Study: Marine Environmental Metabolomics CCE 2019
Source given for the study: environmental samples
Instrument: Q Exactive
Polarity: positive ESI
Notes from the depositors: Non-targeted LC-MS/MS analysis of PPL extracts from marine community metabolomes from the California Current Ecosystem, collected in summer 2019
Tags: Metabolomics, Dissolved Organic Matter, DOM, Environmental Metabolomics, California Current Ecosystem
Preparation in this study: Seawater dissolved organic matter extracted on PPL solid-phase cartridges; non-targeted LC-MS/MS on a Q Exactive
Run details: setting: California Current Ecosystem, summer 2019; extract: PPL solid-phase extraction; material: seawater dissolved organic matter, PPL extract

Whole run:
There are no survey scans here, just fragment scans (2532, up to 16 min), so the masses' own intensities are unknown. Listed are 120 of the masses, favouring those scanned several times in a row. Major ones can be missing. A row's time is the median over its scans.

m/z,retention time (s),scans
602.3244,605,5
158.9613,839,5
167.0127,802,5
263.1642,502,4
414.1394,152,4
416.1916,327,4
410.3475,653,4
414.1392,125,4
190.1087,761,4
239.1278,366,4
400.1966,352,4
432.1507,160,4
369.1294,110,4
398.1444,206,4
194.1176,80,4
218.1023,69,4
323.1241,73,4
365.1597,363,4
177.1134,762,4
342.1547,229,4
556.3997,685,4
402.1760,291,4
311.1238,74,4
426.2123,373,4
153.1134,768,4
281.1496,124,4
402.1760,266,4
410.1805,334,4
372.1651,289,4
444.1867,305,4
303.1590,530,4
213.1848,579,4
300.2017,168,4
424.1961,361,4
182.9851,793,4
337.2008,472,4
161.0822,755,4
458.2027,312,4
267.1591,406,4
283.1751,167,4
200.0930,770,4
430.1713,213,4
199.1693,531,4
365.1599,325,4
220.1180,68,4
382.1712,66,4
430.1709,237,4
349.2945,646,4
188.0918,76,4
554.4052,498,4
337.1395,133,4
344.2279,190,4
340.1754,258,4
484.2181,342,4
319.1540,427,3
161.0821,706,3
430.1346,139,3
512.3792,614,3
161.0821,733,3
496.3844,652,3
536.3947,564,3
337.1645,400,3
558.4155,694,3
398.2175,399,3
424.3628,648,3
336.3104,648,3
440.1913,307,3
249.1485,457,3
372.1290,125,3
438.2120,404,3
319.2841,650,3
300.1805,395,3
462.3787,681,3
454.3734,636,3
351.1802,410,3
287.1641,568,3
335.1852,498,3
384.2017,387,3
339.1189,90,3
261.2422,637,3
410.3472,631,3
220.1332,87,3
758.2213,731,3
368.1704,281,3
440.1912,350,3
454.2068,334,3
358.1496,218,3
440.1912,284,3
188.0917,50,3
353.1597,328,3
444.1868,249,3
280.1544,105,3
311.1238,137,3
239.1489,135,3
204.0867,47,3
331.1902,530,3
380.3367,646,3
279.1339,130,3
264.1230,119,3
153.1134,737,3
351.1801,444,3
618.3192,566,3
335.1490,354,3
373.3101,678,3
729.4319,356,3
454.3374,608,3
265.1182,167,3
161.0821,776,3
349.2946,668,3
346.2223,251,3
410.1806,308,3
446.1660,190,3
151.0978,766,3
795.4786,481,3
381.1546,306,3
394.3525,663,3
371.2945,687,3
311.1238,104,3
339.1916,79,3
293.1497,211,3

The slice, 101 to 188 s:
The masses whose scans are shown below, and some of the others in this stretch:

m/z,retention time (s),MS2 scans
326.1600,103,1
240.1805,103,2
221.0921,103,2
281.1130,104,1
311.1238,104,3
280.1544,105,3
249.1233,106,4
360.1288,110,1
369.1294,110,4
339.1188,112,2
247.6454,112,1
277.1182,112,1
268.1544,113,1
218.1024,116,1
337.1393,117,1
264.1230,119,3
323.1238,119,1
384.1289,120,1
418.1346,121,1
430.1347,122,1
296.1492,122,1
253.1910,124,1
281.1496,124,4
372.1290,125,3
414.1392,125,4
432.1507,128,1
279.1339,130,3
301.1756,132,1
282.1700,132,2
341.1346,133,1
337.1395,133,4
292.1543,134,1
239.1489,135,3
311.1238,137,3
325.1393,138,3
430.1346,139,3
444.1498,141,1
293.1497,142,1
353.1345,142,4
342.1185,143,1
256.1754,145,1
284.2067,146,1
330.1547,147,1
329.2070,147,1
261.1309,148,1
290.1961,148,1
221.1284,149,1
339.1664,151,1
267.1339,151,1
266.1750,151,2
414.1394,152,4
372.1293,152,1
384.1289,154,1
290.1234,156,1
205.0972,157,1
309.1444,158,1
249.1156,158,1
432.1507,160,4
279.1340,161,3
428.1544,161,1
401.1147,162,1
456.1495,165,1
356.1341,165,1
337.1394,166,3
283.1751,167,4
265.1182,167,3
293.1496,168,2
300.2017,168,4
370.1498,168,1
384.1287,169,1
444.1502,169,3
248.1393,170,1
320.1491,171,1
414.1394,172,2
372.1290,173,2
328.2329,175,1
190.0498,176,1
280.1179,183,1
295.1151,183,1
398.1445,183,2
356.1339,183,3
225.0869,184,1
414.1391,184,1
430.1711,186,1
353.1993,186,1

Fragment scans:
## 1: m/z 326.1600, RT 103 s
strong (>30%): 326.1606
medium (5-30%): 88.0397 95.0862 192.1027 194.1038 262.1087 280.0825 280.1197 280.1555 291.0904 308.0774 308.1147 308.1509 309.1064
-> Best ion formula, uncertain: C16H24NO6+.
Peaks: 88.0397: C3H6NO2+; 95.0862: C7H11+; 192.1027: C11H14NO2+ loss of C5H10O4; 194.1038: C7H16NO5+ loss of C9H8O; 262.1087: C14H16NO4+; 280.1197: C14H18NO5+ loss of C2H6O; 280.1555: C15H22NO4+ loss of CH2O2; 308.1509: C16H22NO5+ loss of H2O; 326.1606: C16H24NO6+ (precursor)

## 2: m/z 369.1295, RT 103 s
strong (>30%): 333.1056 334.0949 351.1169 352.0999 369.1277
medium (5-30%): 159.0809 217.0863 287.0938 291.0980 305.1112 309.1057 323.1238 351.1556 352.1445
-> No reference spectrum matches. Formula: undetermined.

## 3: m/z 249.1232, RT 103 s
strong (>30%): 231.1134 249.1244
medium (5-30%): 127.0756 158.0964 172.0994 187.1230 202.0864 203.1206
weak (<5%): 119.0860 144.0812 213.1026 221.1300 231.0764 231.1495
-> Likely formula C13H16N2O3 ([M+H]+, ion C13H17N2O3+).
Peaks: 119.0860: C9H11+ loss of C4H6N2O3; 127.0756: C7H11O2+ loss of C6H6N2O; 144.0812: C10H10N+ loss of C3H7NO3; 158.0964: C11H12N+ loss of C2H5NO3; 172.0994: C11H12N2+•; 187.1230: C12H15N2+ loss of CH2O3; 202.0864: C12H12NO2+ loss of CH5NO; 213.1026: C13H13N2O+ loss of 2 H2O; 221.1300: C12H17N2O2+ loss of CO; 231.1134: C13H15N2O2+ loss of H2O; 249.1244: C13H17N2O3+ (precursor)

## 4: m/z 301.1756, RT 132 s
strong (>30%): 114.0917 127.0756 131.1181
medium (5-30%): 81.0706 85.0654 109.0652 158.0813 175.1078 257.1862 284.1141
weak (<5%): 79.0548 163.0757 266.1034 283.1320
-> Best ion formula, uncertain: C14H25N2O5+.
Peaks: 81.0706: C6H9+; 85.0654: C5H9O+; 109.0652: C7H9O+ loss of C7H16N2O4; 114.0917: C6H12NO+ loss of C8H13NO4; 127.0756: C7H11O2+ loss of C7H14N2O3; 131.1181: C6H15N2O+ loss of C8H10O4; 158.0813: C7H12NO3+ loss of C7H13NO2; 175.1078: C7H15N2O3+ loss of C7H10O2; 257.1862: C13H25N2O3+ loss of CO2

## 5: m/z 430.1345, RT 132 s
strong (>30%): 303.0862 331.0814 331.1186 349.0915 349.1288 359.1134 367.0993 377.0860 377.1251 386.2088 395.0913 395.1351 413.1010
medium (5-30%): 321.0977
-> Likely formula C18H20O11 ([M+NH4]+, ion C18H24NO11+).

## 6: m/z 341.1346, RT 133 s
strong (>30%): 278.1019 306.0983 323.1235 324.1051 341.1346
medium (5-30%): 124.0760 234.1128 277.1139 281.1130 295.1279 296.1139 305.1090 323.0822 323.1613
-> The ion is C15H21N2O7+.
Peaks: 124.0760: C7H10NO+; 234.1128: C13H16NO3+ loss of C2H5NO4; 296.1139: C14H18NO6+ loss of CH3NO; 306.0983: C15H16NO6+ loss of H2O + NH3; 341.1346: C15H21N2O7+ (precursor)

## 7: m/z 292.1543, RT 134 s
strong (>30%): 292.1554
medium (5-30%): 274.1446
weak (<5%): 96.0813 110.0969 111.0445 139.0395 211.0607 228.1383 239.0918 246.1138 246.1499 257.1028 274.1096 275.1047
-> Likely formula C16H21NO4 ([M+H]+, ion C16H22NO4+).
Candidates for C16H21NO4 [M+H]+, with the chance of each: O=C1CC2CC3C(=O)C4(O)N5CCCC13C4(C2)C(O)CC5 (0.10); something else (0.90)
Peaks: 96.0813: C6H10N+ loss of C10H12O4; 110.0969: C7H12N+ loss of C9H10O4; 111.0445: C6H7O2+ loss of C10H15NO2; 139.0395: C7H7O3+ loss of C9H15NO; 228.1383: C15H18NO+ loss of CH2O2 + H2O; 246.1138: C14H16NO3+ loss of C2H6O; 246.1499: C15H20NO2+ loss of CH2O2; 274.1446: C16H20NO3+ loss of H2O; 292.1554: C16H22NO4+ (precursor)

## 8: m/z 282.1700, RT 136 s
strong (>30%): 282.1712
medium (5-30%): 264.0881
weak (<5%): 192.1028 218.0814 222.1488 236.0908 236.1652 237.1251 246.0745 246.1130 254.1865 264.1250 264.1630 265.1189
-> Likely formula C15H23NO4 ([M+H]+, ion C15H24NO4+).

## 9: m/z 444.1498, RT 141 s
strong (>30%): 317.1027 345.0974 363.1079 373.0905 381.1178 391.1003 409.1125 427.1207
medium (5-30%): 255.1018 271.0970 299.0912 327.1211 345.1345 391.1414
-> Likely formula C19H22O11 ([M+NH4]+, ion C19H26NO11+).
Peaks: 255.1018: C16H15O3+; 271.0970: C16H15O4+; 317.1027: C17H17O6+; 345.0974: C18H17O7+; 363.1079: C18H19O8+

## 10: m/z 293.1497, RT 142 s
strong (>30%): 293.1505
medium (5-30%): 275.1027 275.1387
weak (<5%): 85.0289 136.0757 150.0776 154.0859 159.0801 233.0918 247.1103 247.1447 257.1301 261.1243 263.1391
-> The ion is C15H21N2O4+.
Peaks: 85.0289: C4H5O2+; 136.0757: C8H10NO+ loss of C7H11NO3; 154.0859: C8H12NO2+ loss of C7H9NO2; 159.0801: C11H11O+ loss of C4H10N2O3; 247.1447: C14H19N2O2+ loss of CH2O2; 257.1301: C15H17N2O2+ loss of 2 H2O; 261.1243: C14H17N2O3+ loss of CH4O; 263.1391: C14H19N2O3+ loss of CH2O; 293.1505: C15H21N2O4+ (precursor)

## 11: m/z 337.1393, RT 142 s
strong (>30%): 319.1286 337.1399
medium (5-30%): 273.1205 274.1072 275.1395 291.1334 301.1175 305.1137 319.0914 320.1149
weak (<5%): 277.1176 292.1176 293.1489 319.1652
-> Likely formula C16H20N2O6 ([M+H]+, ion C16H21N2O6+).

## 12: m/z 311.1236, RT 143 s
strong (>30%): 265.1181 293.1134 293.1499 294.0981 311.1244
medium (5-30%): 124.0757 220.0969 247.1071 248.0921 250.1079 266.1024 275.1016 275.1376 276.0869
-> [M+H]+ of C14H18N2O6; a weak lead is NC(=O)CCC(NC(Cc1ccc(O)cc1)C(=O)O)C(=O)O or something close to it. Class: Carboxylic acids and derivatives.
Candidates for C14H18N2O6 [M+H]+, with the chance of each: NC(=O)CCC(NC(Cc1ccc(O)cc1)C(=O)O)C(=O)O (0.17); something else (0.83)
Peaks: 124.0757: C7H10NO+ loss of C7H9NO5; 220.0969: C12H14NO3+ loss of C2H5NO3; 248.0921: C13H14NO4+ loss of CH5NO2; 250.1079: C13H16NO4+ loss of CH3NO2; 266.1024: C13H16NO5+ loss of CH3NO; 276.0869: C14H14NO5+ loss of H2O + NH3; 293.1134: C14H17N2O5+ loss of H2O; 294.0981: C14H16NO6+ loss of NH3; 311.1244: C14H19N2O6+ (precursor)

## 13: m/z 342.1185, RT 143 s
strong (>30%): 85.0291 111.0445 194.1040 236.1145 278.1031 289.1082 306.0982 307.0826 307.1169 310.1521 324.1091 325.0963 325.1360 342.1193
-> Likely formula C15H19NO8 ([M+H]+, ion C15H20NO8+).
Peaks: 85.0291: C4H5O2+; 111.0445: C6H7O2+; 278.1031: C14H16NO5+ loss of CH2O2 + H2O; 306.0982: C15H16NO6+ loss of 2 H2O; 307.0826: C15H15O7+ loss of H2O + NH3; 324.1091: C15H18NO7+ loss of H2O; 342.1193: C15H20NO8+ (precursor)

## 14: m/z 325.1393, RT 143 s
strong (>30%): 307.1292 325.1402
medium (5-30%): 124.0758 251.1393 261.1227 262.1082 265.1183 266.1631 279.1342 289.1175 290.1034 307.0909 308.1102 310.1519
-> Likely formula C15H20N2O6 ([M+H]+, ion C15H21N2O6+).
Peaks: 124.0758: C7H10NO+; 251.1393: C13H19N2O3+ loss of C2H2O3; 262.1082: C14H16NO4+ loss of CH5NO2; 265.1183: C13H17N2O4+ loss of C2H4O2; 279.1342: C14H19N2O4+ loss of CH2O2; 290.1034: C15H16NO5+ loss of H2O + NH3; 307.1292: C15H19N2O5+ loss of H2O; 325.1402: C15H21N2O6+ (precursor)

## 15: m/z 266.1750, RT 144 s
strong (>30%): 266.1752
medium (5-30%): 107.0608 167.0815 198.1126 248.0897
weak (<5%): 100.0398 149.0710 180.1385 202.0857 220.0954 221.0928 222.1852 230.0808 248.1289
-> The ion is C15H24NO3+. This scan alone may not settle the call.

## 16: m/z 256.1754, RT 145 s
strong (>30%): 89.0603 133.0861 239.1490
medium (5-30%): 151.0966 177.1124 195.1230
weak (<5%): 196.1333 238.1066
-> Best structure, with high confidence: pentaethylene glycol, OCCOCCOCCOCCOCCO (C10H22O6, [M+NH4]+). Class: Organooxygen compounds.
Candidates for C10H22O6 [M+NH4]+, with the chance of each: pentaethylene glycol, OCCOCCOCCOCCOCCO (0.91); something else (0.09)
Peaks: 89.0603: C4H9O2+ (*CCOCCO); 151.0966: C6H15O4+ (*OCCOCCOCCO); 177.1124: C8H17O4+ (*CCOCCOCCOCCO); 195.1230: C8H19O5+ (*OCCOCCOCCOCCO); 239.1490: C10H23O6+ loss of NH3

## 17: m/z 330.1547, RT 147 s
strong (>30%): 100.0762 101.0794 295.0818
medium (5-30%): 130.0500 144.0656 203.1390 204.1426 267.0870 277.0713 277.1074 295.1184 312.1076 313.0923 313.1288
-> Best ion formula, uncertain: C15H24NO7+.
Peaks: 100.0762: C5H10NO+; 130.0500: C5H8NO3+; 144.0656: C6H10NO3+ loss of C9H14O4; 267.0870: C13H15O6+; 277.1074: C15H17O5+ loss of 2 H2O + NH3; 295.1184: C15H19O6+ loss of H2O + NH3; 313.1288: C15H21O7+ loss of NH3

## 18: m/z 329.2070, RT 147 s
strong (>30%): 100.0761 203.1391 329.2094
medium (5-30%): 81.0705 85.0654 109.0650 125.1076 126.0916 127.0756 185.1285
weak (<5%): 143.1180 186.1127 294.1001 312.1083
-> Best ion formula, uncertain: C16H29N2O5+.
Peaks: 81.0705: C6H9+; 85.0654: C5H9O+; 100.0761: C5H10NO+; 109.0650: C7H9O+; 125.1076: C7H13N2+; 126.0916: C7H12NO+; 127.0756: C7H11O2+; 185.1285: C9H17N2O2+ loss of C7H12O3; 186.1127: C9H16NO3+ loss of C7H13NO2; 203.1391: C9H19N2O3+ loss of C7H10O2; 329.2094: C16H29N2O5+ (precursor)

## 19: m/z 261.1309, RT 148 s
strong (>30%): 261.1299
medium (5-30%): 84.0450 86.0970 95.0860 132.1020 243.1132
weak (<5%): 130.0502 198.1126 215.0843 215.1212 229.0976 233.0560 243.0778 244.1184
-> Comes out with scan 16, and the two masses fit one molecule, C10H22O6, as [M+NH4]+ there and [M+Na]+ here. Without that clue: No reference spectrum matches. Formula: undetermined. Small ions: 132.1020 C6H14NO2+, 95.0860 C7H11+, 86.0970 C5H12N+, 84.0450 C4H6NO+. Often a marker: 86.0970 (leucine or isoleucine immonium), 84.0450 (glutamate or glutamine fragment); isomers are possible.

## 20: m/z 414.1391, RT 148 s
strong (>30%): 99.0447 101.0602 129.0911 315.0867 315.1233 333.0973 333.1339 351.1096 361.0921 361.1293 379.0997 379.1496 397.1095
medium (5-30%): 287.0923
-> Likely formula C18H20O10 ([M+NH4]+, ion C18H24NO10+).
Peaks: 99.0447: C5H7O2+; 101.0602: C5H9O2+; 129.0911: C7H13O2+; 287.0923: C16H15O5+; 315.0867: C17H15O6+; 333.0973: C17H17O7+; 351.1096: C17H19O8+ loss of CH5NO2; 361.0921: C18H17O8+ loss of 2 H2O + NH3

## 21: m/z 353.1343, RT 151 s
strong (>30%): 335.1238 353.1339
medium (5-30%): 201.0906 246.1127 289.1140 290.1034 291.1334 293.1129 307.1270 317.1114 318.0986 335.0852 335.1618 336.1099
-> Best ion formula, uncertain: C16H21N2O7+.

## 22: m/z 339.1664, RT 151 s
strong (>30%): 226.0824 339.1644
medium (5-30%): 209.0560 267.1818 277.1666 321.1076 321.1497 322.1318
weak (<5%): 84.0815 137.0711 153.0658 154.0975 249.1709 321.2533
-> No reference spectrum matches. Candidate ion formulas, none certain: C15H23N4O5+, score 0.64. If right, neutral C15H22N4O5, [M+H]+. If C15H23N4O5+: fragment formulas: 277.1666 C14H21N4O2+, 267.1818 C13H23N4O2+, 249.1709 C13H21N4O+, 226.0824 C9H12N3O4+, 209.0560 C9H9N2O4+, 154.0975 C7H12N3O+, 153.0658 C7H9N2O2+, 137.0711 C7H9N2O+, 84.0815 C5H10N+.

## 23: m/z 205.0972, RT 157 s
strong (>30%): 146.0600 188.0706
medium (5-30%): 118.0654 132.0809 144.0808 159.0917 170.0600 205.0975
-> Likely Tryptophan, NC(Cc1c[nH]c2ccccc12)C(=O)O (C11H12N2O2, [M+H]+). Class: Indoles and derivatives.
Candidates for C11H12N2O2 [M+H]+, with the chance of each: Tryptophan, NC(Cc1c[nH]c2ccccc12)C(=O)O (0.84); something else (0.16)
Peaks: 118.0654: C8H8N+ (*c1c[nH]c2ccccc12); 132.0809: C9H10N+ (*Cc1c[nH]c2ccccc12); 144.0808: C10H10N+ loss of CH3NO2; 146.0600: C9H8NO+ loss of C2H5NO; 159.0917: C10H11N2+ tryptophan immonium; 170.0600: C11H8NO+ loss of H2O + NH3; 188.0706: C11H10NO2+ loss of NH3; 205.0975: C11H13N2O2+ (precursor)

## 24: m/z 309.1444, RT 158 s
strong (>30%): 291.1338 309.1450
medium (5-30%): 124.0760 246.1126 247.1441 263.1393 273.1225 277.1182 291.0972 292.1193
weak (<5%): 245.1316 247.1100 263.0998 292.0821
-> The ion is C15H21N2O5+.

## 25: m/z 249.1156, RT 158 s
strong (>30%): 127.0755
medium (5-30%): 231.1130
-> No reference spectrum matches. Candidate ion formulas, none certain: C11H21O4S+, score 0.51. If right, neutral C11H20O4S, [M+H]+. Small ions: 127.0755 C7H11O2+.

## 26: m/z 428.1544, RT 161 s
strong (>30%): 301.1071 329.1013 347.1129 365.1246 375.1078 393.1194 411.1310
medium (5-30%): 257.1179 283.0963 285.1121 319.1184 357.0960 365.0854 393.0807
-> Likely formula C19H22O10 ([M+NH4]+, ion C19H26NO10+).
Peaks: 257.1179: C16H17O3+ loss of C3H9NO7; 301.1071: C17H17O5+; 319.1184: C17H19O6+ loss of C2H7NO4; 347.1129: C18H19O7+; 365.1246: C18H21O8+ loss of CH5NO2; 375.1078: C19H19O8+ loss of 2 H2O + NH3; 393.1194: C19H21O9+ loss of H2O + NH3; 411.1310: C19H23O10+ loss of NH3

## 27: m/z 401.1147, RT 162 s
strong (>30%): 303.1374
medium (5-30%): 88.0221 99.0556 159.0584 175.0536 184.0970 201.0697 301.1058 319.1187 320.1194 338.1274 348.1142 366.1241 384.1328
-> [M+H]+ of C13H25N2O8PS; best candidate, uncertain: S-acetylphosphopantotheine, CC(=O)SCCNC(=O)CCNC(=O)C(O)C(C)(C)COP(=O)(O)O. Class: Carboxylic acids and derivatives. This scan alone may not settle the call.
Candidates for C13H25N2O8PS [M+H]+, with the chance of each: S-acetylphosphopantotheine, CC(=O)SCCNC(=O)CCNC(=O)C(O)C(C)(C)COP(=O)(O)O (0.57); something else (0.43)
Peaks: 88.0221: C3H6NS+; 99.0556: C4H7N2O+; 175.0536: C6H11N2O2S+; 184.0970: C9H14NO3+; 201.0697: C8H13N2O2S+; 301.1058: C10H22O8P+ loss of C3H4N2S; 303.1374: C13H23N2O4S+ loss of H3PO4

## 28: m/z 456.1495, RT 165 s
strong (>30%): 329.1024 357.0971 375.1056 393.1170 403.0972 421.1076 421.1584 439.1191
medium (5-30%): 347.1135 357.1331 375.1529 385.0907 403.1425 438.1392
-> Best ion formula, uncertain: C20H26NO11+.

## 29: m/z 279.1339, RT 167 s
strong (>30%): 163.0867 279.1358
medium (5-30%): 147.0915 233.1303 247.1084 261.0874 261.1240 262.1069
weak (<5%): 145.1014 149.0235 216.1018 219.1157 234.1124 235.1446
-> Best ion formula, uncertain: C14H19N2O4+.
Peaks: 147.0915: C9H11N2+ loss of C5H8O4; 149.0235: C8H5O3+ loss of C6H14N2O; 163.0867: C9H11N2O+ loss of C5H8O3; 216.1018: C13H14NO2+ loss of CH5NO2; 234.1124: C13H16NO3+ loss of CH3NO; 235.1446: C13H19N2O2+ loss of CO2; 247.1084: C13H15N2O3+ loss of CH4O; 261.1240: C14H17N2O3+ loss of H2O; 279.1358: C14H19N2O4+ (precursor)

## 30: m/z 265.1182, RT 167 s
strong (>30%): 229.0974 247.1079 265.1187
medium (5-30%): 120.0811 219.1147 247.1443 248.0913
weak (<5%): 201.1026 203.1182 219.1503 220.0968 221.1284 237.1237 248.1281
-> Likely formula C13H16N2O4 ([M+H]+, ion C13H17N2O4+).
Peaks: 120.0811: C8H10N+ loss of C5H7NO4; 201.1026: C12H13N2O+ loss of CH2O2 + H2O; 203.1182: C12H15N2O+ loss of CH2O3; 220.0968: C12H14NO3+ loss of CH3NO; 221.1284: C12H17N2O2+ loss of CO2; 229.0974: C13H13N2O2+ loss of 2 H2O; 247.1079: C13H15N2O3+ loss of H2O; 265.1187: C13H17N2O4+ (precursor)

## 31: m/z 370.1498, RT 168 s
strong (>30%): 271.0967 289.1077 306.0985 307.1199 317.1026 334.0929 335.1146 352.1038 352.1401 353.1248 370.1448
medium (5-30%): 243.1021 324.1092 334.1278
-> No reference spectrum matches. Formula: undetermined. Mass differences fit NH3 to 353.1248, H2O to 352.1401, H2O + NH3 to 335.1146, C2H6O to 324.1092.

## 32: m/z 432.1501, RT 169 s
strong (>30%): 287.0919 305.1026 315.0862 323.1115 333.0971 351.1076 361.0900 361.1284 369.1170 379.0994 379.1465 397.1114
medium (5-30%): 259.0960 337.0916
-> Best ion formula, uncertain: C18H26NO11+. This ion alone may not settle the call.

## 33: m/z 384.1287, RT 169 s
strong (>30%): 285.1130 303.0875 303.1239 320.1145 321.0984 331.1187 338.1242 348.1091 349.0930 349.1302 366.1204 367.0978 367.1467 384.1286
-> Best ion formula, uncertain: C17H22NO9+.
Peaks: 303.0875: C16H15O6+; 320.1145: C16H18NO6+ loss of CH2O2 + H2O; 321.0984: C16H17O7+ loss of CH5NO2; 338.1242: C16H20NO7+ loss of CH2O2; 348.1091: C17H18NO7+ loss of 2 H2O; 349.0930: C17H17O8+ loss of H2O + NH3; 366.1204: C17H20NO8+ loss of H2O; 384.1286: C17H22NO9+ (precursor)

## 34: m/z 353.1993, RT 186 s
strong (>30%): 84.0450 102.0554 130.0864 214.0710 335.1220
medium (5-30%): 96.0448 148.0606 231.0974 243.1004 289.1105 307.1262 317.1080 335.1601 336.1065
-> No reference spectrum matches. Formula: undetermined. Small ions: 148.0606 C5H10NO4+, 130.0864 C6H12NO2+, 102.0554 C4H8NO2+, 96.0448 C5H6NO+, 84.0450 C4H6NO+. Often a marker: 84.0450 (glutamate or glutamine fragment); isomers are possible.

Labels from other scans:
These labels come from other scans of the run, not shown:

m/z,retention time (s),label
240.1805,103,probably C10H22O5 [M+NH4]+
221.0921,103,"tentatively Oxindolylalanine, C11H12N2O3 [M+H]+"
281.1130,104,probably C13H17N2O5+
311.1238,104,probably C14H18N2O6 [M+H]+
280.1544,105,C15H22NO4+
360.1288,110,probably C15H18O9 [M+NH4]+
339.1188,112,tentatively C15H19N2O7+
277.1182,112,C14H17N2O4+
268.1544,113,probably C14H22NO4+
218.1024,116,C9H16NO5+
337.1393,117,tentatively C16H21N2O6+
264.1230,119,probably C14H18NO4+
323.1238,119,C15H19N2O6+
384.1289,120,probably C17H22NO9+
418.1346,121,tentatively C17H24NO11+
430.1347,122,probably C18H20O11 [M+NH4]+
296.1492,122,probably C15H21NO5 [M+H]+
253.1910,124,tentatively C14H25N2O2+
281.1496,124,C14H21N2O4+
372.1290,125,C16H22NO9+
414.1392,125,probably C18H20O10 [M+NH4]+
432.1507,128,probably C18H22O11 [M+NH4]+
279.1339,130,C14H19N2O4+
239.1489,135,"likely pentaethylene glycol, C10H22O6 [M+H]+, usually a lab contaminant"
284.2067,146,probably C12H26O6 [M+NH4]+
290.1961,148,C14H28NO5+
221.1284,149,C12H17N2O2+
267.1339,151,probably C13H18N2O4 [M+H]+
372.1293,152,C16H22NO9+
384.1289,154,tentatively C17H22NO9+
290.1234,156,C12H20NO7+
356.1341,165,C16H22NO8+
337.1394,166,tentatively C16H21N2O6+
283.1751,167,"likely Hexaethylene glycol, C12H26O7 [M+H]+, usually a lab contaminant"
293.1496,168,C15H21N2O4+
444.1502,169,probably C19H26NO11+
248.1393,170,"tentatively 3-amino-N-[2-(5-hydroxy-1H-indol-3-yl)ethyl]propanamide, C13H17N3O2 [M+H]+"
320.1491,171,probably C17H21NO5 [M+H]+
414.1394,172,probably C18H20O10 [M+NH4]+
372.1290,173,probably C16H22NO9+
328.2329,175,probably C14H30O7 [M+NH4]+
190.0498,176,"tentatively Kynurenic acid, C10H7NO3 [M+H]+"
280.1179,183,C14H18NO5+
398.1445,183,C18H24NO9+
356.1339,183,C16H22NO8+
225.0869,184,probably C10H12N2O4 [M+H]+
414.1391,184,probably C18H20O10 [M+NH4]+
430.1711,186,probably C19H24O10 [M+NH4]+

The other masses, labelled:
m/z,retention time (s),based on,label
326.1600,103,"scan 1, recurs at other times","tentatively C16H24NO6+ (perhaps background, or a peak's tail)"
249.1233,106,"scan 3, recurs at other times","probably C13H16N2O3 [M+H]+ (perhaps background, or a peak's tail)"
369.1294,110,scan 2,unknown
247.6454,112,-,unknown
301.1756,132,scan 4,tentatively C14H25N2O5+
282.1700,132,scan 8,probably C15H23NO4 [M+H]+
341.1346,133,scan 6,C15H21N2O7+
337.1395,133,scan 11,probably C16H20N2O6 [M+H]+
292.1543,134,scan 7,probably C16H21NO4 [M+H]+
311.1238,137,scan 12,"tentatively NC(=O)CCC(NC(Cc1ccc(O)cc1)C(=O)O)C(=O)O or an isomer, C14H18N2O6 [M+H]+"
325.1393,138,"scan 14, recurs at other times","probably C15H20N2O6 [M+H]+ (perhaps background, or a peak's tail)"
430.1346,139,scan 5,probably C18H20O11 [M+NH4]+
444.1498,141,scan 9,probably C19H22O11 [M+NH4]+
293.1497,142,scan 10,C15H21N2O4+
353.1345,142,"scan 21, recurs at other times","tentatively C16H21N2O7+ (perhaps background, or a peak's tail)"
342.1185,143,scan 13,probably C15H19NO8 [M+H]+
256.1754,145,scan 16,"pentaethylene glycol, C10H22O6 [M+NH4]+, usually a lab contaminant"
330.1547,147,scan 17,tentatively C15H24NO7+
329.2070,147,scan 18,tentatively C16H29N2O5+
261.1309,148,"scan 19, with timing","probably [M+Na]+ of the molecule that gives 256.1754 (pentaethylene glycol), usually a lab contaminant"
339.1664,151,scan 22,unknown
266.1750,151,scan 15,probably C15H24NO3+
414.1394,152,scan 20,probably C18H20O10 [M+NH4]+
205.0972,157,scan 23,"likely Tryptophan, C11H12N2O2 [M+H]+"
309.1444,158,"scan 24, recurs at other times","probably C15H21N2O5+ (perhaps background, or a peak's tail)"
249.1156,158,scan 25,unknown
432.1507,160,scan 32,tentatively C18H26NO11+
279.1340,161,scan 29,tentatively C14H19N2O4+
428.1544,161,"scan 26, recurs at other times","probably C19H22O10 [M+NH4]+ (perhaps background, or a peak's tail)"
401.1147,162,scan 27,"tentatively S-acetylphosphopantotheine, C13H25N2O8PS [M+H]+"
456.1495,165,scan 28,tentatively C20H26NO11+
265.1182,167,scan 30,probably C13H16N2O4 [M+H]+
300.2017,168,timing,"probably [M+NH4]+ of the molecule that gives 283.1751 (likely Hexaethylene glycol), usually a lab contaminant"
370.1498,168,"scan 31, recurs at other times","unknown (perhaps background, or a peak's tail)"
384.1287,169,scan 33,tentatively C17H22NO9+
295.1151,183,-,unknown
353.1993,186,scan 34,unknown

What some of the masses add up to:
- At 145 s, 2 masses probably come from one molecule, pentaethylene glycol (C10H22O6), usually a lab contaminant: 256.1754 [M+NH4]+ and 261.1309 [M+Na]+.
- At 167 s, 2 masses probably come from one molecule, likely Hexaethylene glycol (C12H26O7), usually a lab contaminant: 283.1751 [M+H]+ and 300.2017 [M+NH4]+.